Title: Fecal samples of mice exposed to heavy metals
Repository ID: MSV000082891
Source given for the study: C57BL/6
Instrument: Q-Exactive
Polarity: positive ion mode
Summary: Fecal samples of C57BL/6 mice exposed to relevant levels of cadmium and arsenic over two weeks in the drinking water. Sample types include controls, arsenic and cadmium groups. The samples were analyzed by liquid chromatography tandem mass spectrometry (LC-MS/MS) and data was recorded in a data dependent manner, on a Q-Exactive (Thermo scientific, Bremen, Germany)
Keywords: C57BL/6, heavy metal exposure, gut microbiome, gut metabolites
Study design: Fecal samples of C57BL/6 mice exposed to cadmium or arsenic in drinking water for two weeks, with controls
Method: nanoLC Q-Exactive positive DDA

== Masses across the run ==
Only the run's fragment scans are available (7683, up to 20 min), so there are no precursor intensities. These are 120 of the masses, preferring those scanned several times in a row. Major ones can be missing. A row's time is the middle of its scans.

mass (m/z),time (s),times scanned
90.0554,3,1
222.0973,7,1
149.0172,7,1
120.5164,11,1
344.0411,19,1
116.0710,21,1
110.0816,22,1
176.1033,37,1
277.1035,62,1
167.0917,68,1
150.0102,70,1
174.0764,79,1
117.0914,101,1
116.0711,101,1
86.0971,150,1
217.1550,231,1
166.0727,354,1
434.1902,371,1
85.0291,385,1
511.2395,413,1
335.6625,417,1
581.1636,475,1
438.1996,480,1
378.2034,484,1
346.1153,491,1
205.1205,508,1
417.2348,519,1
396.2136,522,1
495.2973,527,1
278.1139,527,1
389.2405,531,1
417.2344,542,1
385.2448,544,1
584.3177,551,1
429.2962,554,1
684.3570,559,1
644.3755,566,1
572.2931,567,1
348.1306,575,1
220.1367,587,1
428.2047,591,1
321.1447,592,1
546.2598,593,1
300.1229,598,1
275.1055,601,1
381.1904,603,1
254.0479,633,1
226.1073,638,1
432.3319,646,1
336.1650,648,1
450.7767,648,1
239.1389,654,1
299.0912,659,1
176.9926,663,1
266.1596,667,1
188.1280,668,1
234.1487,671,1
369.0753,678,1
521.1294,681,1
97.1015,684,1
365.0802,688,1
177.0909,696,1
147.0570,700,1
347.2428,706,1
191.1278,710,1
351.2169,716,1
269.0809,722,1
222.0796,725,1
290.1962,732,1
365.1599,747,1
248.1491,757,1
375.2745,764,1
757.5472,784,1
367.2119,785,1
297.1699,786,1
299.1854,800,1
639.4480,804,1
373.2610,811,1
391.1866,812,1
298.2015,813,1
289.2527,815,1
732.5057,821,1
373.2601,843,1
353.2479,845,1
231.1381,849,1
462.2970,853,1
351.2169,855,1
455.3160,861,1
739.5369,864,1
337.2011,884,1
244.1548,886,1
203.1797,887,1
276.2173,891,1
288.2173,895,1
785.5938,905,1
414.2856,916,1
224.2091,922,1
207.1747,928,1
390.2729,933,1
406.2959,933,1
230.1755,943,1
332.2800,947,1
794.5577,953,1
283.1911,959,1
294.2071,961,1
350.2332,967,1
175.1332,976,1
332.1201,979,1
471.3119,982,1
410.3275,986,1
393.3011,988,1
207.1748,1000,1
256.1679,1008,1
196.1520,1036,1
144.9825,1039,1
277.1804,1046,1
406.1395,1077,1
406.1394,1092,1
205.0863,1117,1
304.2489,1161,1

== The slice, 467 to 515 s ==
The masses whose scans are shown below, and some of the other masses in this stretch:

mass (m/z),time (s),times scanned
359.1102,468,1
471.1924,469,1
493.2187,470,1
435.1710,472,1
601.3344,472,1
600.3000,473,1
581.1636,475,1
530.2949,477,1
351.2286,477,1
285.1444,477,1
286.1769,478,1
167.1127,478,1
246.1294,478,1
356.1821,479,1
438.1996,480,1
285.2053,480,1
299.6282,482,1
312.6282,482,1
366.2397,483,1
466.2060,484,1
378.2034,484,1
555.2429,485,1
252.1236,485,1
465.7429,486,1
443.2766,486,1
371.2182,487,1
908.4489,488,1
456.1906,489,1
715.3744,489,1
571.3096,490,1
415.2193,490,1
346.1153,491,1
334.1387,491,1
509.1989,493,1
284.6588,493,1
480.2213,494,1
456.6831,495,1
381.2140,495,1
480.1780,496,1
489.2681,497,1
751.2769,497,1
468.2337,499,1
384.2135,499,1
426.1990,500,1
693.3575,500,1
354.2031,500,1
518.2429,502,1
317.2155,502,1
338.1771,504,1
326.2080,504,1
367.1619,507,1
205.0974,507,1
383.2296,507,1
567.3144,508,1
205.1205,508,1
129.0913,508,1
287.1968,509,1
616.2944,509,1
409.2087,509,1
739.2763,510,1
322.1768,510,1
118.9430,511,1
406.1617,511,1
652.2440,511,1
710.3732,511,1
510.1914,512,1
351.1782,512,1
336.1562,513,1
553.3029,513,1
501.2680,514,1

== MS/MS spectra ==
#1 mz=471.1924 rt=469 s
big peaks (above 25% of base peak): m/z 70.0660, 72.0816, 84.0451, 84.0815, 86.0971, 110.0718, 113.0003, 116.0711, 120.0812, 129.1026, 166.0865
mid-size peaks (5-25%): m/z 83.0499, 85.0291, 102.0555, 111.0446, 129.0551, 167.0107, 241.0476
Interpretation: Small ions: 120.0812 C8H10N+, 116.0711 C5H10NO2+, 111.0446 C6H7O2+, 102.0555 C4H8NO2+, 86.0971 C5H12N+, 85.0291 C4H5O2+, 84.0815 C5H10N+, 84.0451 C4H6NO+, 83.0499 C5H7O+, 72.0816 C4H10N+, 70.0660 C4H8N+.

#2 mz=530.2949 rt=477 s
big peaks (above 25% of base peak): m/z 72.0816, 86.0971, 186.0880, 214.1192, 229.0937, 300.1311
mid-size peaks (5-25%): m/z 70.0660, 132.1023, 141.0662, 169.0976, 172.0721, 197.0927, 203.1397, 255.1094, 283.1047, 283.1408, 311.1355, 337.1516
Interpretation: Small ions: 172.0721 C6H10N3O3+, 141.0662 C6H9N2O2+, 86.0971 C5H12N+, 72.0816 C4H10N+, 70.0660 C4H8N+.

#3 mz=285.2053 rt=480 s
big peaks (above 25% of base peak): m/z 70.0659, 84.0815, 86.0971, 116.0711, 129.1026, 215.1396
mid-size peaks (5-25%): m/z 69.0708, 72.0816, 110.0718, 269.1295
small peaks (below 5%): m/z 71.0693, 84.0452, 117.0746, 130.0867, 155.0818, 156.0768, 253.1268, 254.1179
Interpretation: Small ions: 86.0971 C5H12N+, 84.0815 C5H10N+, 72.0816 C4H10N+, 70.0659 C4H8N+, 69.0708 C5H9+.

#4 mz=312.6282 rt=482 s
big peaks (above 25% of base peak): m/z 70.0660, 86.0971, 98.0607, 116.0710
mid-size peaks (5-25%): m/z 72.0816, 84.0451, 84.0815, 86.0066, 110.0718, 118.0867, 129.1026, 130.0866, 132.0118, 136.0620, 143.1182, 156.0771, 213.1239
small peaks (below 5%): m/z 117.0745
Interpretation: Small ions: 110.0718 C5H8N3+, 98.0607 C5H8NO+, 86.0971 C5H12N+, 84.0815 C5H10N+, 84.0451 C4H6NO+, 72.0816 C4H10N+, 70.0660 C4H8N+.

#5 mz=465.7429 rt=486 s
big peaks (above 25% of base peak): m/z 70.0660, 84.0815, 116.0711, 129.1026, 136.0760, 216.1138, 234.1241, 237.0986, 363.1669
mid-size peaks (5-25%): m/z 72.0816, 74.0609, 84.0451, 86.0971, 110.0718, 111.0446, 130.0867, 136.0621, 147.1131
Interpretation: Small ions: 147.1131 C6H15N2O2+, 116.0711 C5H10NO2+, 111.0446 C6H7O2+, 110.0718 C5H8N3+, 86.0971 C5H12N+, 84.0815 C5H10N+, 84.0451 C4H6NO+, 74.0609 C3H8NO+, 72.0816 C4H10N+, 70.0660 C4H8N+.

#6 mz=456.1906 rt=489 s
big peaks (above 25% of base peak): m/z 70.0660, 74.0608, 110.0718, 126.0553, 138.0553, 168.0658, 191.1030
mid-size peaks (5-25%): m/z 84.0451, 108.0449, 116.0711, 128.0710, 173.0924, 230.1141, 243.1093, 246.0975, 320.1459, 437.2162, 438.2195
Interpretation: Small ions: 173.0924 C7H13N2O3+, 116.0711 C5H10NO2+, 110.0718 C5H8N3+, 108.0449 C6H6NO+, 84.0451 C4H6NO+, 74.0608 C3H8NO+, 70.0660 C4H8N+.

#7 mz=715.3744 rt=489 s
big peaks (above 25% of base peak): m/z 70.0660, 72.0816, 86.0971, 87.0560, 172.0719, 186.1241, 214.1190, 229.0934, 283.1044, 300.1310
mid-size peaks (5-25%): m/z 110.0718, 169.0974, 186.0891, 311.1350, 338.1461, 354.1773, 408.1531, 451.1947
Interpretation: Small ions: 172.0719 C6H10N3O3+, 110.0718 C5H8N3+, 87.0560 C3H7N2O+, 86.0971 C5H12N+, 72.0816 C4H10N+, 70.0660 C4H8N+.

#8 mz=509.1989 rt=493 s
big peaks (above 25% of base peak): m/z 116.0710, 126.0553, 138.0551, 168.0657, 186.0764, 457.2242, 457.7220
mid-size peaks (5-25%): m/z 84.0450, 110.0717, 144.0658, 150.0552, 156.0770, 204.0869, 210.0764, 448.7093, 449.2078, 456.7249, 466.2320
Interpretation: Ion C20H33N2O13+, likely [M+H]+ of C20H32N2O13; structure open. Estimated probability 0.73.
Peak assignments: 210.0764 = C10H12NO4+; 204.0869 = C8H14NO5+; 186.0764 = C8H12NO4+; 168.0657 = C8H10NO3+; 150.0552 = C8H8NO2+; 144.0658 = C6H10NO3+; 138.0551 = C7H8NO2+; 126.0553 = C6H8NO2+; 116.0710 = C5H10NO2+; 84.0450 = C4H6NO+

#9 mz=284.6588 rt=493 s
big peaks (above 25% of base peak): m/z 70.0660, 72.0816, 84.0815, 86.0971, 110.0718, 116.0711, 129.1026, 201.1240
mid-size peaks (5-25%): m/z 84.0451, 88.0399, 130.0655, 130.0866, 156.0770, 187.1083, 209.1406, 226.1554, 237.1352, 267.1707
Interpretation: Small ions: 84.0815 C5H10N+, 84.0451 C4H6NO+, 72.0816 C4H10N+, 70.0660 C4H8N+.

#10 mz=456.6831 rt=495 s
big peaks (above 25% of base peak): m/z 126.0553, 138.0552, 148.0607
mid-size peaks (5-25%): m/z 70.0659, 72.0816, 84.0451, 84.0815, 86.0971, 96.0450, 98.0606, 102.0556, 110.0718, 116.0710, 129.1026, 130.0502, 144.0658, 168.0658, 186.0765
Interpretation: Small ions: 144.0658 C6H10NO3+, 130.0502 C5H8NO3+, 116.0710 C5H10NO2+, 102.0556 C4H8NO2+, 98.0606 C5H8NO+, 96.0450 C5H6NO+, 86.0971 C5H12N+, 84.0815 C5H10N+, 84.0451 C4H6NO+, 72.0816 C4H10N+, 70.0659 C4H8N+.

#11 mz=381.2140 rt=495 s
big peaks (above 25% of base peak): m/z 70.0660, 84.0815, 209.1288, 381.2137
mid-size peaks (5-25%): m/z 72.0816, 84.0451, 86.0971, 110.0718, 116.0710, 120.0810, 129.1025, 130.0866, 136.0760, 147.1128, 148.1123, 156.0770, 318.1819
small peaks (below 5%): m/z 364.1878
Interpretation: Tentative composition C18H29N4O5+. Another ion of the same compound would help confirm this. Estimated probability 0.58.
Peak assignments: 381.2137 = C18H29N4O5+ precursor; 364.1878 = C18H26N3O5+ (loss of NH3); 318.1819 = C17H24N3O3+ (loss of CH5NO2); 209.1288 = C11H17N2O2+; 156.0770 = C6H10N3O2+; 148.1123 = C10H14N+; 147.1128 = C6H15N2O2+; 136.0760 = C8H10NO+; 130.0866 = C6H12NO2+; 129.1025 = C6H13N2O+; 120.0810 = C8H10N+; 116.0710 = C5H10NO2+; 110.0718 = C5H8N3+; 86.0971 = C5H12N+; 84.0815 = C5H10N+; 84.0451 = C4H6NO+; 72.0816 = C4H10N+; 70.0660 = C4H8N+

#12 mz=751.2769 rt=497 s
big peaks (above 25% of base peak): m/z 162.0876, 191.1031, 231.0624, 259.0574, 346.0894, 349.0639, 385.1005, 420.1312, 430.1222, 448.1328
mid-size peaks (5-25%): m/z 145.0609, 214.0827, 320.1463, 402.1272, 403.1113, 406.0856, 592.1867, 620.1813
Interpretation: Small ions: 145.0609 C5H9N2O3+.

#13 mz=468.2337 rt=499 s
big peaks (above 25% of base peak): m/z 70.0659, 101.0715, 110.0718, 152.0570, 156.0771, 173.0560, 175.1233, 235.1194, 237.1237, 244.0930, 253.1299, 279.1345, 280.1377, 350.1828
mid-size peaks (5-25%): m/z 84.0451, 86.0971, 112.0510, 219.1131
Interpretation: Tentative formulas, best first: C22H34N3O8+, score 0.22. Small ions: 173.0560 C6H9N2O4+, 156.0771 C6H10N3O2+, 112.0510 C4H6N3O+, 110.0718 C5H8N3+, 101.0715 C4H9N2O+, 86.0971 C5H12N+, 84.0451 C4H6NO+, 70.0659 C4H8N+.

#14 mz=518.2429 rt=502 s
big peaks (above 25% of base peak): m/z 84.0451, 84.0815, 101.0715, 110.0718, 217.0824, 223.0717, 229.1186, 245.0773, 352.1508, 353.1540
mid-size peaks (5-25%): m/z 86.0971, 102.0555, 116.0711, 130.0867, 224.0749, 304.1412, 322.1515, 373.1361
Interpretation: Small ions: 116.0711 C5H10NO2+, 110.0718 C5H8N3+, 102.0555 C4H8NO2+, 101.0715 C4H9N2O+, 86.0971 C5H12N+, 84.0815 C5H10N+, 84.0451 C4H6NO+.

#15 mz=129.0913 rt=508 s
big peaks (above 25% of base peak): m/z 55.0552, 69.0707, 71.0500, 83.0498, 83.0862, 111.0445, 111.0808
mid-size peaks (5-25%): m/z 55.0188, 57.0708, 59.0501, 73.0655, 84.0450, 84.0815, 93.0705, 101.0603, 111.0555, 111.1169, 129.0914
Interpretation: Precursor loses H2O to 111.0808, CH2O2 to 83.0862, C2H6O to 83.0498, C2H4O2 to 69.0707. Small ions: 101.0603 C5H9O2+, 84.0815 C5H10N+, 84.0450 C4H6NO+, 83.0862 C6H11+, 83.0498 C5H7O+, 73.0655 C4H9O+, 71.0500 C4H7O+, 69.0707 C5H9+, 59.0501 C3H7O+, 57.0708 C4H9+, 55.0552 C4H7+, 55.0188 C3H3O+.

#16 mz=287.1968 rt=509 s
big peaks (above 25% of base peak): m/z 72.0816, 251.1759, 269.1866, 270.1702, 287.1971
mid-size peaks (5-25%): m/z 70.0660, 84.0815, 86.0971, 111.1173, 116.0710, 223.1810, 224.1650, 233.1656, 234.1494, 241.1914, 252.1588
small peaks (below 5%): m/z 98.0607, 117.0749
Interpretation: A weak lead: FA 10:2;O3 amide of putrescine, C14H26N2O4, [M+H]+. Estimated probability 0.74.
Peak assignments: 287.1971 = C14H27N2O4+ precursor; 270.1702 = C14H24NO4+ (loss of NH3); 269.1866 = C14H25N2O3+ (loss of H2O); 251.1759 = C14H23N2O2+ (loss of 2 H2O); 241.1914 = C13H25N2O2+ (loss of CH2O2); 234.1494 = C14H20NO2+ (loss of 2 H2O + NH3); 233.1656 = C14H21N2O+ (loss of 3 H2O); 224.1650 = C13H22NO2+ (loss of CH5NO2); 223.1810 = C13H23N2O+ (loss of CH2O2 + H2O); 116.0710 = C5H10NO2+; 111.1173 = C8H15+; 98.0607 = C5H8NO+; 86.0971 = C5H12N+; 84.0815 = C5H10N+; 72.0816 = C4H10N+; 70.0660 = C4H8N+

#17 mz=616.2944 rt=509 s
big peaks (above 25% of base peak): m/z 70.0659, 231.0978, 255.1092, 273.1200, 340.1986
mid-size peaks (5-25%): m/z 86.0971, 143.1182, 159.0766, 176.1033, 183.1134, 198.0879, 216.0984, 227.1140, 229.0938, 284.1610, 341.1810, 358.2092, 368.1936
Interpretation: Ion C25H42N7O11+, likely [M+H]+ of C25H41N7O11; structure open. This scan alone may not settle the call. Estimated probability 0.79.
Peak assignments: 284.1610 = C13H22N3O4+; 231.0978 = C9H15N2O5+; 216.0984 = C8H14N3O4+; 198.0879 = C8H12N3O3+; 183.1134 = C9H15N2O2+; 176.1033 = C6H14N3O3+; 159.0766 = C6H11N2O3+; 143.1182 = C7H15N2O+; 86.0971 = C5H12N+; 70.0659 = C4H8N+

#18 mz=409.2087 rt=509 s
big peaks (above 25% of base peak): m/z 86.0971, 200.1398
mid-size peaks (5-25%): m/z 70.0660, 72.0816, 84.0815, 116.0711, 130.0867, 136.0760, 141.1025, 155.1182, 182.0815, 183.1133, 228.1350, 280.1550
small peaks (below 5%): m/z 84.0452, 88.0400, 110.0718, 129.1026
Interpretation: Tentatively Asn-Ile-Tyr, CCC(C)C(NC(=O)C(N)CC(N)=O)C(=O)NC(Cc1ccc(O)cc1)C(=O)O or a related isomer (C19H28N4O6, [M+H]+). Estimated probability 0.52. Class: Polypeptides.
Peak assignments: 280.1550 = C15H22NO4+; 228.1350 = C10H18N3O3+; 200.1398 = C9H18N3O2+; 183.1133 = C9H15N2O2+; 182.0815 = C9H12NO3+; 155.1182 = C8H15N2O+; 141.1025 = C7H13N2O+; 136.0760 = C8H10NO+; 130.0867 = C6H12NO2+; 116.0711 = C5H10NO2+; 110.0718 = C5H8N3+; 86.0971 = C5H12N+; 84.0815 = C5H10N+; 72.0816 = C4H10N+; 70.0660 = C4H8N+
Structure candidates for C19H28N4O6 [M+H]+, most likely first: Asn-Ile-Tyr, CCC(C)C(NC(=O)C(N)CC(N)=O)C(=O)NC(Cc1ccc(O)cc1)C(=O)O 0.15; Asn-Leu-Tyr, CC(C)CC(NC(=O)C(N)CC(N)=O)C(=O)NC(Cc1ccc(O)cc1)C(=O)O 0.04; Ile-Asn-Tyr, CCC(C)C(N)C(=O)NC(CC(N)=O)C(=O)NC(Cc1ccc(O)cc1)C(=O)O 0.04; other 0.77

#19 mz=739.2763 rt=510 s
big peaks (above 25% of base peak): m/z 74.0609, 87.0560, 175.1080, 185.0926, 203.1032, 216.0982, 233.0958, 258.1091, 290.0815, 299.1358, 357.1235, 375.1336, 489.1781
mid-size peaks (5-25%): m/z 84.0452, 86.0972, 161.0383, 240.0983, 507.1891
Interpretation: Ion C27H47N8O12S2+, likely [M+H]+ of C27H46N8O12S2; structure open. Estimated probability 0.73.
Peak assignments: 240.0983 = C10H14N3O4+; 216.0982 = C8H14N3O4+; 203.1032 = C8H15N2O4+; 175.1080 = C7H15N2O3+; 87.0560 = C3H7N2O+; 86.0972 = C5H12N+; 84.0452 = C4H6NO+; 74.0609 = C3H8NO+

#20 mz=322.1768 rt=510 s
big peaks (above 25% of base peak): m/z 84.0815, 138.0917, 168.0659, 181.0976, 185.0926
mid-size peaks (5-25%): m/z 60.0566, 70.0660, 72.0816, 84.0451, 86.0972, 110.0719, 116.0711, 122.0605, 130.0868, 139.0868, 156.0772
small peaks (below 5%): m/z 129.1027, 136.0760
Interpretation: Tentative composition C16H24N3O4+. Estimated probability 0.59.
Peak assignments: 185.0926 = C8H13N2O3+; 181.0976 = C9H13N2O2+; 168.0659 = C8H10NO3+; 156.0772 = C6H10N3O2+; 139.0868 = C7H11N2O+; 138.0917 = C8H12NO+; 136.0760 = C8H10NO+; 130.0868 = C6H12NO2+; 129.1027 = C6H13N2O+; 122.0605 = C7H8NO+; 116.0711 = C5H10NO2+; 110.0719 = C5H8N3+; 86.0972 = C5H12N+; 84.0815 = C5H10N+; 84.0451 = C4H6NO+; 72.0816 = C4H10N+; 70.0660 = C4H8N+

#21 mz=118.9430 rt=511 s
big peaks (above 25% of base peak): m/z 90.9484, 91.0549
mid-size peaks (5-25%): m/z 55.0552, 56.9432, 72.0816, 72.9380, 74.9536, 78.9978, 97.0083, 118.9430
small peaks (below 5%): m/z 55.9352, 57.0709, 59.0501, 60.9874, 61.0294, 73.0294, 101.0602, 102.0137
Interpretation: Likely iron adduct ion: FeCH3O3+. Estimated probability 0.97.

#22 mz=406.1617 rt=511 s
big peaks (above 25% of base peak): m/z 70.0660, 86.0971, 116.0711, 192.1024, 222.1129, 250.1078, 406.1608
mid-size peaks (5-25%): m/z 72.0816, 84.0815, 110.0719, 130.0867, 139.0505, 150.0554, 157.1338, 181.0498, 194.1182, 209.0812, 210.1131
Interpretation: Tentative composition C19H24N3O7+. This scan alone may not settle the call. Estimated probability 0.71.
Peak assignments: 406.1608 = C19H24N3O7+ precursor; 250.1078 = C13H16NO4+; 222.1129 = C12H16NO3+; 210.1131 = C11H16NO3+; 209.0812 = C11H13O4+; 194.1182 = C11H16NO2+; 192.1024 = C11H14NO2+; 181.0498 = C9H9O4+; 157.1338 = C8H17N2O+; 150.0554 = C8H8NO2+; 139.0505 = C6H7N2O2+; 130.0867 = C6H12NO2+; 116.0711 = C5H10NO2+; 110.0719 = C5H8N3+; 86.0971 = C5H12N+; 84.0815 = C5H10N+; 72.0816 = C4H10N+; 70.0660 = C4H8N+

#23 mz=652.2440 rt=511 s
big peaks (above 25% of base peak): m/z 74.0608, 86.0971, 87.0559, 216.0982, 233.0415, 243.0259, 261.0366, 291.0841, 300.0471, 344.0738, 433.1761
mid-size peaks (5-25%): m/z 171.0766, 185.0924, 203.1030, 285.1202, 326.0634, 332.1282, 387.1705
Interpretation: Small ions: 171.0766 C7H11N2O3+, 87.0559 C3H7N2O+, 86.0971 C5H12N+, 74.0608 C3H8NO+.

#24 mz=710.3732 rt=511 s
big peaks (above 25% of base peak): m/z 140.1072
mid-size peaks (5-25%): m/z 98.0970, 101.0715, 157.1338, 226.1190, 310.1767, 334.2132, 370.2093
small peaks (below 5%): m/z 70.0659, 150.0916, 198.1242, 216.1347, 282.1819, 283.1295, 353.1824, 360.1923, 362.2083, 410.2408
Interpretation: Small ions: 101.0715 C4H9N2O+, 98.0970 C6H12N+.

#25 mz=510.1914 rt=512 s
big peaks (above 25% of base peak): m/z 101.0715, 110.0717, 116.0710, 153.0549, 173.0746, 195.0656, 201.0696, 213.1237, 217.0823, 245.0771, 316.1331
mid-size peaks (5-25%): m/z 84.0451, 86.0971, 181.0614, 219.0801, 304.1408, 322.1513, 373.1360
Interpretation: Ion C22H29N4O10+, likely [M+H]+ of C22H28N4O10; structure open. What was isolated is the M+1 isotope of that ion. Estimated probability 0.85.

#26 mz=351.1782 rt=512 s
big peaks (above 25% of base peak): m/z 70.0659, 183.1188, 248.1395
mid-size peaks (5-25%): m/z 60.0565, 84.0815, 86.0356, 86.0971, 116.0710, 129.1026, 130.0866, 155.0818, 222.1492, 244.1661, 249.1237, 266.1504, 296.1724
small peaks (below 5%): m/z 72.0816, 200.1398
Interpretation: Small ions: 116.0710 C5H10NO2+, 86.0971 C5H12N+, 84.0815 C5H10N+, 70.0659 C4H8N+.

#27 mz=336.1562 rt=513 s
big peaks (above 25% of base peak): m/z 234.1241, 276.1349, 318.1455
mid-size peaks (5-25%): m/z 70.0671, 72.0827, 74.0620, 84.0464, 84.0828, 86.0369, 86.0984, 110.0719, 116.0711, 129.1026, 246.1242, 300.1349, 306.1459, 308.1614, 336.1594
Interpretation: Ion C16H22N3O5+, likely [M+H]+ of C16H21N3O5; structure open. Estimated probability 0.79.
Peak assignments: 336.1594 = C16H22N3O5+ precursor; 318.1455 = C16H20N3O4+ (loss of H2O); 308.1614 = C15H22N3O4+ (loss of CO); 306.1459 = C15H20N3O4+ (loss of CH2O); 300.1349 = C16H18N3O3+ (loss of 2 H2O); 276.1349 = C14H18N3O3+ (loss of C2H4O2); 246.1242 = C13H16N3O2+ (loss of C3H6O3); 234.1241 = C12H16N3O2+; 129.1026 = C6H13N2O+; 116.0711 = C5H10NO2+; 110.0719 = C5H8N3+

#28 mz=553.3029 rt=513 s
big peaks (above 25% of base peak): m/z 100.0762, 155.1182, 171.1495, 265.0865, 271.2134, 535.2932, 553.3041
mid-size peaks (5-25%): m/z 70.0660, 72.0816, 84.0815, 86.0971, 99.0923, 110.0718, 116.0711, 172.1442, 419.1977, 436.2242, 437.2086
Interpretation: Tentative formulas, best first: C30H41N4O6+, score 0.45. Precursor loses H2O to 535.2932. Small ions: 116.0711 C5H10NO2+, 110.0718 C5H8N3+, 100.0762 C5H10NO+, 99.0923 C5H11N2+, 86.0971 C5H12N+, 84.0815 C5H10N+, 72.0816 C4H10N+, 70.0660 C4H8N+.

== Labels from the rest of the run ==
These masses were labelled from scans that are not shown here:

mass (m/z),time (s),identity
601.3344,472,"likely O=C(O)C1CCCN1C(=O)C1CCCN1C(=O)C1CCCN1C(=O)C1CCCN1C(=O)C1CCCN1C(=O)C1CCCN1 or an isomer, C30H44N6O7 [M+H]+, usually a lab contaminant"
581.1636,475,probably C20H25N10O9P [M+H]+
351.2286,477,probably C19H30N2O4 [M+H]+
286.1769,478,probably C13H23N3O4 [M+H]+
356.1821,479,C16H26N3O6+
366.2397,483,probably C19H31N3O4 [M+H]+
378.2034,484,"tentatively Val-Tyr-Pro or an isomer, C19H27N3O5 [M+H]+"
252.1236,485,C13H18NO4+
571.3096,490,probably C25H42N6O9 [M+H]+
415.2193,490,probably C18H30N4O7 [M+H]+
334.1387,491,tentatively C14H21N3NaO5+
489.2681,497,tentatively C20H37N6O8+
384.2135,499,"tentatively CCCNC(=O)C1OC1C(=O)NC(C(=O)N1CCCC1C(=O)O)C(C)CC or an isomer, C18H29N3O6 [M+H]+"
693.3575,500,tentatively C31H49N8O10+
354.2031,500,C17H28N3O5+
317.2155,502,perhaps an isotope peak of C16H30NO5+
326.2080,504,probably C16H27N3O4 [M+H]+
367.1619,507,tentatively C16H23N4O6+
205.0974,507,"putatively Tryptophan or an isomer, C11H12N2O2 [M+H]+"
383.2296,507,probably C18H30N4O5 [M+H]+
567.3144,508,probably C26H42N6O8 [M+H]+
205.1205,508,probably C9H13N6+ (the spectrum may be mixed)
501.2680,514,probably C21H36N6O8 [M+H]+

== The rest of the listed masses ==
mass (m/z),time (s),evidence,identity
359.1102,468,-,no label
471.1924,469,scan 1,no label
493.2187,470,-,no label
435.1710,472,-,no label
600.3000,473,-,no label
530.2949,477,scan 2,no label
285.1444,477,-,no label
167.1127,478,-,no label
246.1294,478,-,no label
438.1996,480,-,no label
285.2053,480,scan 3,no label
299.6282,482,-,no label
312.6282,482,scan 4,no label
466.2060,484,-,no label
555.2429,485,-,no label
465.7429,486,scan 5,no label
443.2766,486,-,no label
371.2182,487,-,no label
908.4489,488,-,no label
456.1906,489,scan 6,no label
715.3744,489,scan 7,no label
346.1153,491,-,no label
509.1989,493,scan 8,probably C20H32N2O13 [M+H]+
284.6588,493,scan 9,no label
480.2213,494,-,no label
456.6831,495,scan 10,no label
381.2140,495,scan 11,tentatively C18H29N4O5+
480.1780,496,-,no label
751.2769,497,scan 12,no label
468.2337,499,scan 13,no label
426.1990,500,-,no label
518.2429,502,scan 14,no label
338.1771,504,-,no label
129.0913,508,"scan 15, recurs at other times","no label (perhaps background, or a peak's tail)"
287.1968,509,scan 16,"tentatively FA 10:2;O3 amide of putrescine, C14H26N2O4 [M+H]+"
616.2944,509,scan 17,probably C25H41N7O11 [M+H]+
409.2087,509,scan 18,"tentatively Asn-Ile-Tyr or an isomer, C19H28N4O6 [M+H]+"
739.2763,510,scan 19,probably C27H46N8O12S2 [M+H]+
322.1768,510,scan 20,tentatively C16H24N3O4+
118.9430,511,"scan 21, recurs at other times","probably an iron adduct ion (perhaps background, or a peak's tail)"
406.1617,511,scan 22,tentatively C19H24N3O7+
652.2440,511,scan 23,no label
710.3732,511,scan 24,no label
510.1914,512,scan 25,perhaps an isotope peak of C22H29N4O10+
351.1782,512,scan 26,no label
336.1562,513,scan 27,probably C16H21N3O5 [M+H]+
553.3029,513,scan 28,no label